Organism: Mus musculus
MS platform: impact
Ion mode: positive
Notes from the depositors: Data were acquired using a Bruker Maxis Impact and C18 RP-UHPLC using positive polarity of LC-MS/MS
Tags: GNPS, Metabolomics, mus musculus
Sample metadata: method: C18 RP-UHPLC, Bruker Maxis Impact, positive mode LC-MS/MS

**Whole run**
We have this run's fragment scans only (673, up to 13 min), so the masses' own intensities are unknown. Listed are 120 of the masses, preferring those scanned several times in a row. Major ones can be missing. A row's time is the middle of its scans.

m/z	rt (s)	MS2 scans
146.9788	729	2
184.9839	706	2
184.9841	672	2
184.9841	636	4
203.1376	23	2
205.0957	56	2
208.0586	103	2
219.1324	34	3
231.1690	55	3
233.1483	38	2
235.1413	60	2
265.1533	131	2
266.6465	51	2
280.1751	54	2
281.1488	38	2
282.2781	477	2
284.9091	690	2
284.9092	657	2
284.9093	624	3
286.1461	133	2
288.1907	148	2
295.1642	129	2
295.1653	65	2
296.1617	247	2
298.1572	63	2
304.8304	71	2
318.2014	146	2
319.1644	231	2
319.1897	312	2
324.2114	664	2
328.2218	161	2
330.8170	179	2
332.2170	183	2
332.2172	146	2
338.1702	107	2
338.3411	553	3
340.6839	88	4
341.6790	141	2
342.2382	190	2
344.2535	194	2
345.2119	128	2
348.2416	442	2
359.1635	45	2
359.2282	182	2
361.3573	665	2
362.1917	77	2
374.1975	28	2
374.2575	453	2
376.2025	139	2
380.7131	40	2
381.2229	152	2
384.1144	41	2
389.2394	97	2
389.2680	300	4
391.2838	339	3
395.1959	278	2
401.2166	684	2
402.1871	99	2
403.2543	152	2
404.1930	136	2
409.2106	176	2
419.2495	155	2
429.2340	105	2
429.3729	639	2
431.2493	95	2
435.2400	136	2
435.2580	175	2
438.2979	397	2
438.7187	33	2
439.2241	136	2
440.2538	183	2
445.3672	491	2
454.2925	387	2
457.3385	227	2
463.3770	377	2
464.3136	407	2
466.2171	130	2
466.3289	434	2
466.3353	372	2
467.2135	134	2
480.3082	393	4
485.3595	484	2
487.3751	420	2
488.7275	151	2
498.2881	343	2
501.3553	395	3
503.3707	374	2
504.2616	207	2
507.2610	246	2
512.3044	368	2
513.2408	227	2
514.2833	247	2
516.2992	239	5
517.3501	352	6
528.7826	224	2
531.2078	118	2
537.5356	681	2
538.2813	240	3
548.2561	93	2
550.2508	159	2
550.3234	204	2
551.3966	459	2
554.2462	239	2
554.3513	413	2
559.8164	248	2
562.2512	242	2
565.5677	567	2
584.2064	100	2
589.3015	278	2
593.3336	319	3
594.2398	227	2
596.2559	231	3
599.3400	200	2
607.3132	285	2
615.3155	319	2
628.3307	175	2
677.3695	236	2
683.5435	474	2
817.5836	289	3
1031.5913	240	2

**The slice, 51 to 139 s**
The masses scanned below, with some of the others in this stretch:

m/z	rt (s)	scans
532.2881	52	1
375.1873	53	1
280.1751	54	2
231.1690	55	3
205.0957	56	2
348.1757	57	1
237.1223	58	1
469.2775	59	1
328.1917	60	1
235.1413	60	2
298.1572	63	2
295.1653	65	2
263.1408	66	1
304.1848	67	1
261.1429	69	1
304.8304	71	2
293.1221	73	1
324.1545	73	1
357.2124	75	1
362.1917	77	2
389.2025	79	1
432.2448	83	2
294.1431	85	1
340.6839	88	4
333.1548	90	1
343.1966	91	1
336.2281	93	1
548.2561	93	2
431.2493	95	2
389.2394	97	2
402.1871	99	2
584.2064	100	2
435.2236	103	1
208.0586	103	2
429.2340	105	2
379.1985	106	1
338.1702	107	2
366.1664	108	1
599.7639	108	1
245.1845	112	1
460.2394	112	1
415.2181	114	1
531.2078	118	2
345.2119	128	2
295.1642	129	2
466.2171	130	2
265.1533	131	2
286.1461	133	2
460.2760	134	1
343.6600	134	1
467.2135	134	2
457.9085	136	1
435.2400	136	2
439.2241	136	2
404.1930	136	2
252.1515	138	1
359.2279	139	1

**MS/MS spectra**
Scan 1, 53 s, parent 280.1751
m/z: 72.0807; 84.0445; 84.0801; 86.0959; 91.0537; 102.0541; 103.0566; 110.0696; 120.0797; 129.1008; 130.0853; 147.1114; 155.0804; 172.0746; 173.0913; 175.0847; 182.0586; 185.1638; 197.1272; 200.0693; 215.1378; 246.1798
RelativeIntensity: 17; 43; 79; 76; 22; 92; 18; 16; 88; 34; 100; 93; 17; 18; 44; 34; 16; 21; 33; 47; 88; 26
Small ions: 102.0541 C4H8NO2+, 86.0959 C5H12N+, 84.0801 C5H10N+, 84.0445 C4H6NO+, 72.0807 C4H10N+. Commonly read as 86.0959 (leucine or isoleucine immonium), 84.0801 (lysine or pipecolate immonium), 84.0445 (glutamate or glutamine fragment), though other structures fit.

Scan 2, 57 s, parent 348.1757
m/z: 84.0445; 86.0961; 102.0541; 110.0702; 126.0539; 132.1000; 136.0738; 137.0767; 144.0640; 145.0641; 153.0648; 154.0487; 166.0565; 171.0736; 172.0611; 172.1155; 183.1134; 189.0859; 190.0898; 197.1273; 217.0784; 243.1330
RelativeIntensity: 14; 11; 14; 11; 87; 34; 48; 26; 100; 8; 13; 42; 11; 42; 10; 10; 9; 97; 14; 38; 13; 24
Fragments: 189.0859 C7H13N2O4+, 144.0640 C6H10NO3+. Ion C14H26N3O7+, likely [M+H]+ of C14H25N3O7; structure open. Estimated probability 0.96.
Chance of each structure for C14H25N3O7 [M+H]+: Ser-Glu-Leu, CC(C)CC(NC(=O)C(CCC(=O)O)NC(=O)C(N)CO)C(=O)O (0.12) | Ser-Glu-Ile, CCC(C)C(NC(=O)C(CCC(=O)O)NC(=O)C(N)CO)C(=O)O (0.10) | none of these (0.78)

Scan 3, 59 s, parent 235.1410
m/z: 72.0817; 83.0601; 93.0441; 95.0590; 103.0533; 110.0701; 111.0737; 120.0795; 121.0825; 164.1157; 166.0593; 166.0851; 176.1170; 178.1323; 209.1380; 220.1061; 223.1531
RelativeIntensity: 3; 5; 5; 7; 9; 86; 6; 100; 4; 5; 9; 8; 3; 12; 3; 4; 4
Small ions: 83.0601 C4H7N2+.

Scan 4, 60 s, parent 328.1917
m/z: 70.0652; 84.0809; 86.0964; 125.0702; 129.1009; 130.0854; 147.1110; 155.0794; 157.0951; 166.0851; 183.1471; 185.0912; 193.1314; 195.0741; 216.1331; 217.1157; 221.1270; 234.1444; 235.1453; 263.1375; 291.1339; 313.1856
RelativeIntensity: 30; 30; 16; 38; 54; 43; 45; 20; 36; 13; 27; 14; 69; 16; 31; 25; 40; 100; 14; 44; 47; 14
Small ions: 147.1110 C6H15N2O2+, 86.0964 C5H12N+, 84.0809 C5H10N+, 70.0652 C4H8N+. Commonly read as 86.0964 (leucine or isoleucine immonium), 84.0809 (lysine or pipecolate immonium), 70.0652 (proline immonium), though other structures fit.

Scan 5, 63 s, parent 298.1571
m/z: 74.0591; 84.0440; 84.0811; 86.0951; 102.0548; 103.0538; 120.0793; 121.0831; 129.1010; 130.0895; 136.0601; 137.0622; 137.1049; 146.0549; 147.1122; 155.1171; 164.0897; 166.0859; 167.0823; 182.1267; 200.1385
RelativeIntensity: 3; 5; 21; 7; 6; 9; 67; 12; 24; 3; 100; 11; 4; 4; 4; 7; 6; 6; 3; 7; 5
Small ions: 155.1171 C8H15N2O+, 103.0538 C8H7+, 102.0548 C4H8NO2+, 86.0951 C5H12N+, 84.0811 C5H10N+. Commonly read as 84.0811 (lysine or pipecolate immonium), though other structures fit.

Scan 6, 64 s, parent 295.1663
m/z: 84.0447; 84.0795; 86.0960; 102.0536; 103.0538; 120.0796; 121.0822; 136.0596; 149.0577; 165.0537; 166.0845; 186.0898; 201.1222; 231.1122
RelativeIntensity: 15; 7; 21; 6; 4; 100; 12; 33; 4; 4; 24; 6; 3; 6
Assigned product ions: 166.0845 C9H12NO2+, 136.0596 C4H10NO4+, 86.0960 C5H12N+, 84.0447 C4H6NO+. Ion C15H23N2O4+, likely [M+H]+ of C15H22N2O4; structure open. Estimated probability 0.80. Likely class: Carboxylic acids and derivatives.
Chance of each structure for C15H22N2O4 [M+H]+: H-Leu-Tyr-OH, CC(C)CC(N)C(=O)NC(Cc1ccc(O)cc1)C(=O)O (0.12) | Ile-Tyr, CCC(C)C(N)C(=O)NC(Cc1ccc(O)cc1)C(=O)O (0.03) | none of these (0.85)

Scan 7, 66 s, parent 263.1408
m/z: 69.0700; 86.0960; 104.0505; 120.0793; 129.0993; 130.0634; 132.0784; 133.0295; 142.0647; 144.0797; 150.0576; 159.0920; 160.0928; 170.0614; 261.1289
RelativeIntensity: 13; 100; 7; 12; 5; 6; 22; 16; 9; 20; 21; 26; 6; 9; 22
[M+H]+ of C11H22N2O3S; a weak lead is Leu-met, CSCCC(NC(=O)C(N)CC(C)C)C(=O)O or something close to it. Estimated probability 0.51. Likely class: Carboxylic acids and derivatives.

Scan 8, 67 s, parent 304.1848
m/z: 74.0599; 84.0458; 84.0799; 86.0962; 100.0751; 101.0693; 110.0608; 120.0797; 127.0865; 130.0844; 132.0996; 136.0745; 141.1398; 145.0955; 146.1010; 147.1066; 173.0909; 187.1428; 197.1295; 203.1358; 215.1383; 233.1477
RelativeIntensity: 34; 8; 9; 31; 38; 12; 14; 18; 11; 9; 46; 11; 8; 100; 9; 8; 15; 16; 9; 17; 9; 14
Ion C13H26N3O5+, likely [M+H]+ of C13H25N3O5; structure open. This scan alone may not settle the call. Estimated probability 0.85.
Chance of each structure for C13H25N3O5 [M+H]+: Ala-Thr-Leu, CC(C)CC(NC(=O)C(NC(=O)C(C)N)C(C)O)C(=O)O (0.14) | Ala-Thr-Ile, CCC(C)C(NC(=O)C(NC(=O)C(C)N)C(C)O)C(=O)O (0.05) | none of these (0.81)

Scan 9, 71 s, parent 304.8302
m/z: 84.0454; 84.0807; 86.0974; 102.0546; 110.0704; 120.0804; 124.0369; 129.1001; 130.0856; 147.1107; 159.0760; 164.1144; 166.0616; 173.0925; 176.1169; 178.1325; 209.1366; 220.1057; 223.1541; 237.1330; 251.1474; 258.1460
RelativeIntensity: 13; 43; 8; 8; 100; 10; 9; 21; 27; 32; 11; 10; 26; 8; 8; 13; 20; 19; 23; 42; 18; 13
Small ions: 102.0546 C4H8NO2+, 84.0807 C5H10N+. Commonly read as 84.0807 (lysine or pipecolate immonium), though other structures fit.

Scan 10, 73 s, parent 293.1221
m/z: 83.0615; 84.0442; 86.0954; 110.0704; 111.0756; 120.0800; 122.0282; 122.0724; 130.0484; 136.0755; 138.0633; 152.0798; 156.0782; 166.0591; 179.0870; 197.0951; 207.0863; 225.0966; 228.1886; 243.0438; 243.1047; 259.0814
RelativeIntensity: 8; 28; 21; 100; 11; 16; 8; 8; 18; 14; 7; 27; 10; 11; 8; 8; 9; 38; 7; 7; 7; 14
Small ions: 136.0755 C8H10NO+, 130.0484 C5H8NO3+, 86.0954 C5H12N+, 84.0442 C4H6NO+. Commonly read as 86.0954 (leucine or isoleucine immonium), 84.0442 (glutamate or glutamine fragment), though other structures fit.

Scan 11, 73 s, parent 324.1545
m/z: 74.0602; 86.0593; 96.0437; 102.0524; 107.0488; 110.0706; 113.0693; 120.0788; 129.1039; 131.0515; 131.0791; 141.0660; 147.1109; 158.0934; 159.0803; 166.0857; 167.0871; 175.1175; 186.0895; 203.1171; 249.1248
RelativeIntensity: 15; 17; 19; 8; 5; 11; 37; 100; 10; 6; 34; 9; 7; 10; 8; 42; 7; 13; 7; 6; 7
[M+H]+ of C15H21N3O5; probably Gly-Thr-Phe, CC(O)C(NC(=O)CN)C(=O)NC(Cc1ccccc1)C(=O)O or a near isomer. Estimated probability 0.74. Likely class: Carboxylic acids and derivatives.

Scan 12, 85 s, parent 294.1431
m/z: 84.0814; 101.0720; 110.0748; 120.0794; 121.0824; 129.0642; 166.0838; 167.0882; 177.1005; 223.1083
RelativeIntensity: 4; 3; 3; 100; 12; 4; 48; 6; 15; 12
Fragments: 177.1005 C10H13N2O+, 166.0838 C9H12NO2+. [M+H]+ of C14H19N3O4; probably Ala-Gly-Phe, CC(N)C(=O)NCC(=O)NC(Cc1ccccc1)C(=O)O or a near isomer. Estimated probability 0.74. Likely class: Polypeptides.

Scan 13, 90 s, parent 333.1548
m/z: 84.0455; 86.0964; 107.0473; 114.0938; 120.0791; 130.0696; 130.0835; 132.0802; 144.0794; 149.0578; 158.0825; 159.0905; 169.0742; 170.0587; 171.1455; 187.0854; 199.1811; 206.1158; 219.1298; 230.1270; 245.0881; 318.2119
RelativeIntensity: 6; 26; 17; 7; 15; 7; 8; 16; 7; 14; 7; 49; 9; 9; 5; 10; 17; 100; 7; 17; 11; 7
[M+H]+ of C16H20N4O4; probably CC(N)C(=O)NC(Cc1c[nH]c2ccccc12)C(=O)NCC(=O)O or a near isomer. This scan alone may not settle the call. Estimated probability 0.73.

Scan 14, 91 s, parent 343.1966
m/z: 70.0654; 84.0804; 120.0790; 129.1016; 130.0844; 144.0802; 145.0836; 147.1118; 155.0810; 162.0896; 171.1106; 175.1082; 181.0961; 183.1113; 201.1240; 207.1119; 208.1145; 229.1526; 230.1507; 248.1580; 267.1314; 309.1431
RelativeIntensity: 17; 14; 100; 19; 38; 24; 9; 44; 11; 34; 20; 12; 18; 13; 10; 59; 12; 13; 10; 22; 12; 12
Ion C15H27N4O5+, likely [M+H]+ of C15H26N4O5; structure open. This scan alone may not settle the call. Estimated probability 0.90.

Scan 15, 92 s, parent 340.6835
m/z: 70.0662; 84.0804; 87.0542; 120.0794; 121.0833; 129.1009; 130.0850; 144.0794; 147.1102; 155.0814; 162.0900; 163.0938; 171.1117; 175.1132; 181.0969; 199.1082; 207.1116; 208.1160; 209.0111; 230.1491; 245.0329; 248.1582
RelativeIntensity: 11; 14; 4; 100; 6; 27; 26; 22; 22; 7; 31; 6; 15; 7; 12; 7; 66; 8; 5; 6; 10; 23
Small ions: 84.0804 C5H10N+.

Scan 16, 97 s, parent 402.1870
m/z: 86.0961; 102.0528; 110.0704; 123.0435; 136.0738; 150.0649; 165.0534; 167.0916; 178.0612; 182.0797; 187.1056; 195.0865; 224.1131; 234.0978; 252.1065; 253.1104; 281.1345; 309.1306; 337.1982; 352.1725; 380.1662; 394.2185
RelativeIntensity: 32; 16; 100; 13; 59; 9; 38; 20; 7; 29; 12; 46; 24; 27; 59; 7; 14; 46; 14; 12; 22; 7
Tentative formulas, best first: C17H28N3O8+, score 0.11. Small ions: 86.0961 C5H12N+. Commonly read as 86.0961 (leucine or isoleucine immonium), though other structures fit.

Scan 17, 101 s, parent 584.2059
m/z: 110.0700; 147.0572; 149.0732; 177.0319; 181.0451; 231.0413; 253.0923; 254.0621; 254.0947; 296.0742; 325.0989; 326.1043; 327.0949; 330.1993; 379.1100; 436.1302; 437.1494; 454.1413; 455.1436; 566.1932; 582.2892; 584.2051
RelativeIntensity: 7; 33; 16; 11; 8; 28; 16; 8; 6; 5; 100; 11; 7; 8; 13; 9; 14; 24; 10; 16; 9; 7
Assigned ions: 566.1932 C21H36N5O9S2+, 149.0732 C5H13N2OS+, 147.0572 C5H11N2OS+. Best ion formula, uncertain: C21H38N5O10S2+. Estimated probability 0.52.

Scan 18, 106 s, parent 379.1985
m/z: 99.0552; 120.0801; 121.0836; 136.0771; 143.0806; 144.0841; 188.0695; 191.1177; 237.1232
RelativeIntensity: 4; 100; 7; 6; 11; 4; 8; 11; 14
Best ion formula, uncertain: C18H27N4O5+. Another ion of the same compound would help confirm this. Estimated probability 0.68.

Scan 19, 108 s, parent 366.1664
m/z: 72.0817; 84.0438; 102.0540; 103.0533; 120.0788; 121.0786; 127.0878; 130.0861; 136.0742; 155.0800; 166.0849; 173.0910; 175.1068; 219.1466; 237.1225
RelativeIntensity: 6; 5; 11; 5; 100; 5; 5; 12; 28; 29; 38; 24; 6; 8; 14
[M+H]+ of C17H23N3O6; a weak lead is Glu-Ala-Phe, CC(NC(=O)C(N)CCC(=O)O)C(=O)NC(Cc1ccccc1)C(=O)O or something close to it. Estimated probability 0.61.

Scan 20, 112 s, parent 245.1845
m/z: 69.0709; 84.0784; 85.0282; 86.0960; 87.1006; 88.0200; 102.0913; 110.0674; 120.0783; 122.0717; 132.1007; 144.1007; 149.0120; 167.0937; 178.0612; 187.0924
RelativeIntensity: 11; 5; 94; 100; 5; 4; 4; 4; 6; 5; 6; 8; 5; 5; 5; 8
Peaks explained: 144.1007 C7H14NO2+, 132.1007 C6H14NO2+, 86.0960 C5H12N+, 85.0282 C4H5O2+. [M+H]+ of C12H24N2O3; a weak lead is Leucylleucine, CC(C)CC(N)C(=O)NC(CC(C)C)C(=O)O or something close to it. Estimated probability 0.53.

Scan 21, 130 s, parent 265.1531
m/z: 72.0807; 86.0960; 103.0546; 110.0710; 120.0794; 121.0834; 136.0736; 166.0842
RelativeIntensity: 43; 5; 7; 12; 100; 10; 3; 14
Assigned ions: 166.0842 C9H12NO2+, 103.0546 C8H7+, 86.0960 C5H12N+, 72.0807 C4H10N+. Ion C14H21N2O3+, likely [M+H]+ of C14H20N2O3; structure open. Estimated probability 0.99. Likely class: Carboxylic acids and derivatives.
Chance of each structure for C14H20N2O3 [M+H]+: Valylphenylalanine, CC(C)C(N)C(=O)NC(Cc1ccccc1)C(=O)O (0.10) | none of these (0.90)

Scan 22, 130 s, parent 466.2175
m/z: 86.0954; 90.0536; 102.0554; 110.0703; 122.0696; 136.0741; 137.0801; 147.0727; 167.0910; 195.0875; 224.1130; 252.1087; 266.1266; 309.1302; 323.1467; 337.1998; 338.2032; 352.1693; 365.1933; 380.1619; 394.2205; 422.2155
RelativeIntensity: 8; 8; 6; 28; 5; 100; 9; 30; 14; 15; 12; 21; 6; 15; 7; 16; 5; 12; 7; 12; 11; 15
Small ions: 90.0536 C3H8NO2+, 86.0954 C5H12N+.

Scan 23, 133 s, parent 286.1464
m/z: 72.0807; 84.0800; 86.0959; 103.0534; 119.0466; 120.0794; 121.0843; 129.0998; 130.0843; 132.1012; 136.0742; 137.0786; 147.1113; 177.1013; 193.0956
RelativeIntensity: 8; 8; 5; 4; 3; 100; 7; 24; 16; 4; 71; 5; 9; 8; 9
Tentative formulas, best first: C14H24NO3S+, score 0.52. Top candidate: [M+H]+ of C14H23NO3S. If C14H24NO3S+: peaks explained: 136.0742 C8H10NO+, 130.0843 C6H12NO2+.

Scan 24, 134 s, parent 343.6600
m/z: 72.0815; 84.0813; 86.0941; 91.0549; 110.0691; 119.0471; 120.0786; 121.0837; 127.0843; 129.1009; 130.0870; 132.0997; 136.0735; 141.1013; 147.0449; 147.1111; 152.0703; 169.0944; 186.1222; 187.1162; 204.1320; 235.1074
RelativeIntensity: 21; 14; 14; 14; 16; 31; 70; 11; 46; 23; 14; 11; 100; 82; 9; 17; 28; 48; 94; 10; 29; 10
Not annotated.

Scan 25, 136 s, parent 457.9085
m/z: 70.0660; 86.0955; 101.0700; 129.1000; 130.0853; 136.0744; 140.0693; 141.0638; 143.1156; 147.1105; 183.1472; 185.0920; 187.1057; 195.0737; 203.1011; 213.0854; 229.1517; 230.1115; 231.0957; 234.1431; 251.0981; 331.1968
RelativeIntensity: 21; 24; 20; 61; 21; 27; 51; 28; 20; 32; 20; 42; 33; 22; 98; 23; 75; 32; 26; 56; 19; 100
Small ions: 147.1105 C6H15N2O2+, 101.0700 C4H9N2O+, 86.0955 C5H12N+. Commonly read as 86.0955 (leucine or isoleucine immonium), though other structures fit.

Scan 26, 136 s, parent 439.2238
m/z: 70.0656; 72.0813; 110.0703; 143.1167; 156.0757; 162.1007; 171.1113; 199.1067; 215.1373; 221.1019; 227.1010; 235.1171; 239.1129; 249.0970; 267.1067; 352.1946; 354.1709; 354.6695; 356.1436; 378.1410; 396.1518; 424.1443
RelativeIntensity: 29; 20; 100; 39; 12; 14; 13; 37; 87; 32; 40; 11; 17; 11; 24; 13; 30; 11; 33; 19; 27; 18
Small ions: 162.1007 C9H12N3+, 72.0813 C4H10N+, 70.0656 C4H8N+. Commonly read as 70.0656 (proline immonium), though other structures fit.

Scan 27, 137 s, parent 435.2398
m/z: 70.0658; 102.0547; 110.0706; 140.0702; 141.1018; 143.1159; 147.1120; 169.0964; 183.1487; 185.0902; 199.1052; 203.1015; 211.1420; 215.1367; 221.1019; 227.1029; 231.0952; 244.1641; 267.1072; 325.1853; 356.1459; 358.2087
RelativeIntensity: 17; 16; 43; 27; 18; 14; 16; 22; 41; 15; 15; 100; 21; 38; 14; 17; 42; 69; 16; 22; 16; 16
Reads as magnesium adduct ion (MgC15H38N3O8Na+). Estimated probability 0.59.

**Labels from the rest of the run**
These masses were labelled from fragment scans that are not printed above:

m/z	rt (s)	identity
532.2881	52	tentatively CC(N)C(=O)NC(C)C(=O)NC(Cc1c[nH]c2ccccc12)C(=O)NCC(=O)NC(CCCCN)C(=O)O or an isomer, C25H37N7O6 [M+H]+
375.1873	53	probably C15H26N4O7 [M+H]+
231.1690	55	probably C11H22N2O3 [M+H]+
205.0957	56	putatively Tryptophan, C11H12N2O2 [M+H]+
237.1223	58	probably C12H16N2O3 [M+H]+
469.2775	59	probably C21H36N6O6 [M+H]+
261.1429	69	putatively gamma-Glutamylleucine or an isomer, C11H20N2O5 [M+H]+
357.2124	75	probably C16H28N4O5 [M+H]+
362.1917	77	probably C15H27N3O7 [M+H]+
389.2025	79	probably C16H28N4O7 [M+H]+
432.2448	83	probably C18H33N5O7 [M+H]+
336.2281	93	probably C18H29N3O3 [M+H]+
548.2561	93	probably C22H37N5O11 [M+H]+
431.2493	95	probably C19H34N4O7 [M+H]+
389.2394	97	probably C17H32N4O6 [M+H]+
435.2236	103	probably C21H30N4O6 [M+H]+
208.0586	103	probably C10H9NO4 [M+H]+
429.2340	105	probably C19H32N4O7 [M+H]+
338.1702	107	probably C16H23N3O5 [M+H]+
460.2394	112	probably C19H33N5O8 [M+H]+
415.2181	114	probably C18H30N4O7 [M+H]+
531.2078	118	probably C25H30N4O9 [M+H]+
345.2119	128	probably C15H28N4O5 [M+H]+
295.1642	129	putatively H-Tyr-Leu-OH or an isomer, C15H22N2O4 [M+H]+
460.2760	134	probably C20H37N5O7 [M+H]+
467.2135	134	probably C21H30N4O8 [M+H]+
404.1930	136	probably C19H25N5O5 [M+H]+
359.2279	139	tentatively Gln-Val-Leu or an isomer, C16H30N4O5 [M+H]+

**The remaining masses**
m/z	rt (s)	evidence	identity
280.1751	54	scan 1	not assigned
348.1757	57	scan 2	probably C14H25N3O7 [M+H]+
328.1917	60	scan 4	not assigned
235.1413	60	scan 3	not assigned
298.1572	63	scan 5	not assigned
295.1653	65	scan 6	probably C15H22N2O4 [M+H]+
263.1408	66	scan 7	tentatively Leu-met or an isomer, C11H22N2O3S [M+H]+
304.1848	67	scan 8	probably C13H25N3O5 [M+H]+
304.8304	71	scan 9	not assigned
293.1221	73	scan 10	not assigned
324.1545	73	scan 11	likely Gly-Thr-Phe or an isomer, C15H21N3O5 [M+H]+
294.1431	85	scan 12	likely Ala-Gly-Phe or an isomer, C14H19N3O4 [M+H]+
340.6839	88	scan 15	not assigned
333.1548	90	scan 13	likely CC(N)C(=O)NC(Cc1c[nH]c2ccccc12)C(=O)NCC(=O)O or an isomer, C16H20N4O4 [M+H]+
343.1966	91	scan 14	probably C15H26N4O5 [M+H]+
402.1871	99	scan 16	not assigned
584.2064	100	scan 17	tentatively C21H38N5O10S2+
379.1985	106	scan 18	tentatively C18H27N4O5+
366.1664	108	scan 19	tentatively Glu-Ala-Phe or an isomer, C17H23N3O6 [M+H]+
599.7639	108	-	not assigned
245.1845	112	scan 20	tentatively Leucylleucine or an isomer, C12H24N2O3 [M+H]+
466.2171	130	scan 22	not assigned
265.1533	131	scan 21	probably C14H20N2O3 [M+H]+
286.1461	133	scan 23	not assigned
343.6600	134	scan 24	not assigned
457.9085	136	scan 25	not assigned
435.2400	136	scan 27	probably a magnesium adduct ion
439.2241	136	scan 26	not assigned
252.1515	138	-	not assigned